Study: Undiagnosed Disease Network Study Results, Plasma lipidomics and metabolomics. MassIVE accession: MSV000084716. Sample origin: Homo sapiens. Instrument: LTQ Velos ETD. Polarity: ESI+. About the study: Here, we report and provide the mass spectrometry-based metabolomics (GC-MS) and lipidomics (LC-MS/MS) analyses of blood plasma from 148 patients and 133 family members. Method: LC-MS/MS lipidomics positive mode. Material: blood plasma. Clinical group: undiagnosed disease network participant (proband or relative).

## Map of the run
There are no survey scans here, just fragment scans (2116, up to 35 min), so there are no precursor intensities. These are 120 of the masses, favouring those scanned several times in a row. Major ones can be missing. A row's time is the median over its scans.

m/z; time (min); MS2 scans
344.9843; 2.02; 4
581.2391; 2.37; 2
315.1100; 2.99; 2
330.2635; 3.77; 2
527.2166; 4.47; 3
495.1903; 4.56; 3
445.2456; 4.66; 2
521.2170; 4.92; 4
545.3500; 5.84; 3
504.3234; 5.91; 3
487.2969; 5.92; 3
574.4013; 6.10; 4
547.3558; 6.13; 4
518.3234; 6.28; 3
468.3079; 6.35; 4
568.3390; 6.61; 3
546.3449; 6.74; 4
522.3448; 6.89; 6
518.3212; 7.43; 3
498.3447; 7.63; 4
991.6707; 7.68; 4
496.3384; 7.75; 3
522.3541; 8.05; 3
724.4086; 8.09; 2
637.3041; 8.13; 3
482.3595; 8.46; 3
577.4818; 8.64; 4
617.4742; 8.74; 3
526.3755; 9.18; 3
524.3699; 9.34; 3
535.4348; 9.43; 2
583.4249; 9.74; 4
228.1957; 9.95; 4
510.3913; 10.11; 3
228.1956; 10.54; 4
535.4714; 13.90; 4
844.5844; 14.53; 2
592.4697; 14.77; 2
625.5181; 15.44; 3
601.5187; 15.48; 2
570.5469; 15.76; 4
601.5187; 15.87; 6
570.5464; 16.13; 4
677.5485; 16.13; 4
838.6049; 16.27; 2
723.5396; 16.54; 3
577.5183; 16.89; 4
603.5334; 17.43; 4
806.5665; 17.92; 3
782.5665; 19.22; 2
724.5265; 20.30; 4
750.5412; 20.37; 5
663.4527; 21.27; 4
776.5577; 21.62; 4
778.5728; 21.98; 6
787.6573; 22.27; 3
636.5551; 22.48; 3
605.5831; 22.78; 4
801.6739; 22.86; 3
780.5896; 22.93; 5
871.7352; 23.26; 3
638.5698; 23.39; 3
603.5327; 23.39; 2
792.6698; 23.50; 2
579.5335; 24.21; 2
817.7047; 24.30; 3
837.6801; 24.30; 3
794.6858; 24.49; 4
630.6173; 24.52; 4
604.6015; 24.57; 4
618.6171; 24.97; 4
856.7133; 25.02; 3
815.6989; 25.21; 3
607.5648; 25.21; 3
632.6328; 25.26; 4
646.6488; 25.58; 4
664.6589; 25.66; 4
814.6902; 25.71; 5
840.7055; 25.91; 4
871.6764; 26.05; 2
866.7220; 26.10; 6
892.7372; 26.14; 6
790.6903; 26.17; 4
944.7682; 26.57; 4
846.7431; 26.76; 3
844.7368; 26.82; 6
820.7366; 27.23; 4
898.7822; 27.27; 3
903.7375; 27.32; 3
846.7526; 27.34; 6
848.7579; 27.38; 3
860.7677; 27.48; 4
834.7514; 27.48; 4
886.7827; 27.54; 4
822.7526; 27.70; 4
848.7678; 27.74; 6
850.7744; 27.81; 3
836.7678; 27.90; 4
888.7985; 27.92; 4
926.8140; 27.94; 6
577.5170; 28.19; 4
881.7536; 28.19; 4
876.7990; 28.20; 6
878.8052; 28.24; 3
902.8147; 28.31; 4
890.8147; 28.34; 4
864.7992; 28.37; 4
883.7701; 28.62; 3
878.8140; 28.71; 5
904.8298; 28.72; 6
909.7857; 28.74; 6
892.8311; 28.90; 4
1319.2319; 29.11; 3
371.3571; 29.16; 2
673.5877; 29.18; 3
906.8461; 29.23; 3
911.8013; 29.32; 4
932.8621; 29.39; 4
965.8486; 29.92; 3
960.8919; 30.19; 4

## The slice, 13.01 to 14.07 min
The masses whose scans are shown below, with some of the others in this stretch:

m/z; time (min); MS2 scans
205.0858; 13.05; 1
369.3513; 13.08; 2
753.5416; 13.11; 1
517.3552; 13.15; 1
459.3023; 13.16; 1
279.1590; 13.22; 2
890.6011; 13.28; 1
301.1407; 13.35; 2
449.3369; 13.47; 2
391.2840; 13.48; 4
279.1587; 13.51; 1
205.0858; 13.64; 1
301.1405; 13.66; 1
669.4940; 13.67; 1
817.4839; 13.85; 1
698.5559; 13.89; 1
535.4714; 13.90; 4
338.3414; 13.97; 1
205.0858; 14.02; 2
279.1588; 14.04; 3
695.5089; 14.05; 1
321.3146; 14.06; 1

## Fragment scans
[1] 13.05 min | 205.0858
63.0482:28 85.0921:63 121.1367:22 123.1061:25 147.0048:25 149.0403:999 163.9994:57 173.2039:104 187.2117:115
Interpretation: Tentative composition C12H13O3+. This scan alone may not settle the call. Some main peaks are unassigned, so the spectrum may be mixed.

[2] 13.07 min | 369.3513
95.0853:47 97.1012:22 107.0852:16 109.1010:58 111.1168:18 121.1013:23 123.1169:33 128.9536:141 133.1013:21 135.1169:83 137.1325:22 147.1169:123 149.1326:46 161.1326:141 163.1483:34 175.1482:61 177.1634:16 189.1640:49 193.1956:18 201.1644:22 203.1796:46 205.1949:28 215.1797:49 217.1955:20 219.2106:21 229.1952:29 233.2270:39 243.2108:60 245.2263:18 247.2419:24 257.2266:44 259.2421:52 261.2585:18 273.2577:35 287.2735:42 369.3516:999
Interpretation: Tentatively Cholesterol, CC(C)CCCC(C)C1CCC2C3CC=C4CC(O)CCC4(C)C3CCC12C (C27H46O, [M+H-H2O]+). Likely class: Steroids and steroid derivatives.
Peak formulas, by exact mass: 95.0853: C7H11+; 97.1012: C7H13+; 107.0852: C8H11+; 109.1010: C8H13+; 111.1168: C8H15+; 121.1013: C9H13+; 123.1169: C9H15+; 133.1013: C10H13+; 135.1169: C10H15+; 137.1325: C10H17+; 147.1169: C11H15+; 149.1326: C11H17+; 161.1326: C12H17+; 163.1483: C12H19+; 175.1482: C13H19+; 177.1634: C13H21+; 189.1640: C14H21+; 193.1956: C14H25+; 201.1644: C15H21+; 203.1796: C15H23+; 205.1949: C15H25+; 215.1797: C16H23+; 217.1955: C16H25+; 219.2106: C16H27+; 229.1952: C17H25+; 233.2270: C17H29+; 243.2108: C18H27+; 245.2263: C18H29+; 247.2419: C18H31+; 257.2266: C19H29+; 259.2421: C19H31+; 261.2585: C19H33+; 273.2577: C20H33+ (C7H12 lost); 287.2735: C21H35+ (C6H10 lost); 369.3516: C27H45+ (precursor)
Ranked candidates for C27H46O [M+H-H2O]+: 0.61 Cholesterol, CC(C)CCCC(C)C1CCC2C3CC=C4CC(O)CCC4(C)C3CCC12C; 0.39 none of these

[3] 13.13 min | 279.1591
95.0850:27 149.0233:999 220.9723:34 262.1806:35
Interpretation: C16H23O4+; most likely C16H22O4 as [M+H]+. No structure assigned.
Peak formulas, by exact mass: 149.0233: C8H5O3+

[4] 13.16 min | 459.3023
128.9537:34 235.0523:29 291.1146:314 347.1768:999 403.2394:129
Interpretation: Tentative composition C28H44O3P+.
Peak formulas, by exact mass: 291.1146: C16H20O3P+; 347.1768: C20H28O3P+; 403.2394: C24H36O3P+ (C4H8 lost)
Ranked candidates for C28H43O3P [M+H]+: 0.45 bis(2,4-ditert-butylphenyl) hydrogen phosphite, CC(C)(C)c1ccc(OP(O)Oc2ccc(C(C)(C)C)cc2C(C)(C)C)c(C(C)(C)C)c1; 0.55 none of these

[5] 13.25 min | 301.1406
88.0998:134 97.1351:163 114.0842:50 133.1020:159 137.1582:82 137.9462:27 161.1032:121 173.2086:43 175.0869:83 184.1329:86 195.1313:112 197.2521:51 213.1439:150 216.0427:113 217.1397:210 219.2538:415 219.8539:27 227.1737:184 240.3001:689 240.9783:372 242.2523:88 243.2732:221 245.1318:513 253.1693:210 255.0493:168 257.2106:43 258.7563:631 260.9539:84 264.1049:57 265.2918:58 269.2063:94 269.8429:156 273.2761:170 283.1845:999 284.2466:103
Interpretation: Tentative composition C16H22NaO4+. Some main peaks are unassigned, so the spectrum may be mixed.

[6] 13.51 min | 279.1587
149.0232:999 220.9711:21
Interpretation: C16H23O4+; most likely C16H22O4 as [M+H]+. No structure assigned. Likely class: Benzene and substituted derivatives.
Peak formulas, by exact mass: 149.0232: C8H5O3+

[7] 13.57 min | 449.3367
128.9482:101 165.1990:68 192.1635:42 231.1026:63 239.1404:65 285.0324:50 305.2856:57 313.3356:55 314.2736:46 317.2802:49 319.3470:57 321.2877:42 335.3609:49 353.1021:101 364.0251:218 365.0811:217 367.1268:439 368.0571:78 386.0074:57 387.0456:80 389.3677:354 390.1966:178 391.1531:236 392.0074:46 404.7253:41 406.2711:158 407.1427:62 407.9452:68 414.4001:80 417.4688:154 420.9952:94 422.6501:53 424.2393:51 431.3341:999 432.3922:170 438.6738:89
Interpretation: Tentative composition C26H45N2O4+. This scan alone may not settle the call. Some main peaks are unassigned, so the spectrum may be mixed.

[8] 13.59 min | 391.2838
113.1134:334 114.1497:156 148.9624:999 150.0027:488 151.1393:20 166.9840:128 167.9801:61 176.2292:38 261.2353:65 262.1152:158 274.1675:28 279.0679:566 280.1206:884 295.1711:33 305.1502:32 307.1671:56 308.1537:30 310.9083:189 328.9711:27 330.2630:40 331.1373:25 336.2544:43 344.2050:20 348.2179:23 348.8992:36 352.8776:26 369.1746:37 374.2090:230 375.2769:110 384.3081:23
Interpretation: Tentative composition C24H39O4+. This scan alone may not settle the call. Some main peaks are unassigned, so the spectrum may be mixed.

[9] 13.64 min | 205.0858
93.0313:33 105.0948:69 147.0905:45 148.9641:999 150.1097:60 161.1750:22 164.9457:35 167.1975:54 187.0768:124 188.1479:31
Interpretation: Tentative composition C12H13O3+. This scan alone may not settle the call. Some main peaks are unassigned, so the spectrum may be mixed.

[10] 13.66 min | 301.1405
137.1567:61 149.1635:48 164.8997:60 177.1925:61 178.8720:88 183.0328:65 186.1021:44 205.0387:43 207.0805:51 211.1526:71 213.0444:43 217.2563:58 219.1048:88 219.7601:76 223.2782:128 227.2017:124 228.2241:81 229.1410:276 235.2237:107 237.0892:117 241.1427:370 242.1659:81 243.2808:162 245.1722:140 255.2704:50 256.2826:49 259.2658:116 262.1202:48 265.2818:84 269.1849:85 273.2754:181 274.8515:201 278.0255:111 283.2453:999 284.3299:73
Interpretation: Tentative composition C16H22NaO4+.

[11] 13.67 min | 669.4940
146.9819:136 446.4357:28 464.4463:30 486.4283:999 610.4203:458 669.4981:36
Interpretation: A weak lead: SM 30:1;O2, C35H71N2O6P, [M+Na]+.
Peak formulas, by exact mass: 146.9819: C2H5NaO4P+; 610.4203: C32H62NNaO6P+ (C3H9N lost); 669.4981: C35H71N2NaO6P+ (precursor)

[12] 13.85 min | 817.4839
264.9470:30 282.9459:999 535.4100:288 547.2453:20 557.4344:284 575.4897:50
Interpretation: Tentative composition C40H75NaO13P+. This scan alone may not settle the call.
Peak formulas, by exact mass: 282.9459: C4H5NaO11P+; 535.4100: C29H60O6P+; 575.4897: C33H67O7+

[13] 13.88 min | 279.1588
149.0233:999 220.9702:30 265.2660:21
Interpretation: C16H23O4+; most likely C16H22O4 as [M+H]+. No structure assigned.
Peak formulas, by exact mass: 149.0233: C8H5O3+
Ranked candidates for C16H22O4 [M+H]+: 0.29 Dibutyl phthalate, CCCCOC(=O)c1ccccc1C(=O)OCCCC; 0.07 Diisobutyl phthalate, CC(C)COC(=O)c1ccccc1C(=O)OCC(C)C; 0.05 Octyl hydrogen phthalate, CCCCCCCCOC(=O)c1ccccc1C(=O)O; 0.59 none of these

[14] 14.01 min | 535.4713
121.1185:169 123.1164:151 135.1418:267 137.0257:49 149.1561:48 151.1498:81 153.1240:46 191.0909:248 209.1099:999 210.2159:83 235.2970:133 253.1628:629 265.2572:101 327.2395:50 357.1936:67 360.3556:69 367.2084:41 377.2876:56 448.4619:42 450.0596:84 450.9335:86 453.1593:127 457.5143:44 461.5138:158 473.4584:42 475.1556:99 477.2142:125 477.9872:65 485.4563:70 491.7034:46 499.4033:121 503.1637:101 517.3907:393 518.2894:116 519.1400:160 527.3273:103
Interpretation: Composition C34H63O4+; not identified further. This scan alone may not settle the call.

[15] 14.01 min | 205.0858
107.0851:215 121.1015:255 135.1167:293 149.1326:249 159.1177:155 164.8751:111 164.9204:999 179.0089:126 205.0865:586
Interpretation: Composition C12H13O3+; not identified further. This scan alone may not settle the call.

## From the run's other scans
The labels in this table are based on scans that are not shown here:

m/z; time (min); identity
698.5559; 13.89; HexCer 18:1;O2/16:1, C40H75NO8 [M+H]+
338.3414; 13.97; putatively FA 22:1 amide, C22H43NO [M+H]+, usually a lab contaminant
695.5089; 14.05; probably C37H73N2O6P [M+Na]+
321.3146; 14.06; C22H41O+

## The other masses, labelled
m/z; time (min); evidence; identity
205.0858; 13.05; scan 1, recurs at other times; tentatively C12H13O3+ (the spectrum may be mixed) (perhaps background, or a peak's tail)
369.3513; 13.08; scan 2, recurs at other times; tentatively Cholesterol, C27H46O [M+H-H2O]+ (perhaps background, or a peak's tail)
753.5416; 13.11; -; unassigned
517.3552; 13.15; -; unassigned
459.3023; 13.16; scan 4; tentatively C28H44O3P+
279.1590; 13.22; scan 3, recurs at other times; probably C16H22O4 [M+H]+ (perhaps background, or a peak's tail)
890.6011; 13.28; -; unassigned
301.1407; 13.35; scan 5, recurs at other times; tentatively C16H22NaO4+ (the spectrum may be mixed) (perhaps background, or a peak's tail)
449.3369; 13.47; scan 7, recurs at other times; tentatively C26H45N2O4+ (the spectrum may be mixed) (perhaps background, or a peak's tail)
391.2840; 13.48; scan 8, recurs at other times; tentatively C24H39O4+ (the spectrum may be mixed) (perhaps background, or a peak's tail)
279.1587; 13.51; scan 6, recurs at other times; probably C16H22O4 [M+H]+ (perhaps background, or a peak's tail)
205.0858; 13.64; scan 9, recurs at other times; tentatively C12H13O3+ (the spectrum may be mixed) (perhaps background, or a peak's tail)
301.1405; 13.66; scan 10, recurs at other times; tentatively C16H22NaO4+ (perhaps background, or a peak's tail)
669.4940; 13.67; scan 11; tentatively SM 30:1;O2, C35H71N2O6P [M+Na]+
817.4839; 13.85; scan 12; tentatively C40H75NaO13P+
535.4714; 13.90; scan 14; probably C34H63O4+
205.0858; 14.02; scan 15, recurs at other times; probably C12H13O3+ (perhaps background, or a peak's tail)
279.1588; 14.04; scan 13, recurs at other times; probably C16H22O4 [M+H]+ (perhaps background, or a peak's tail)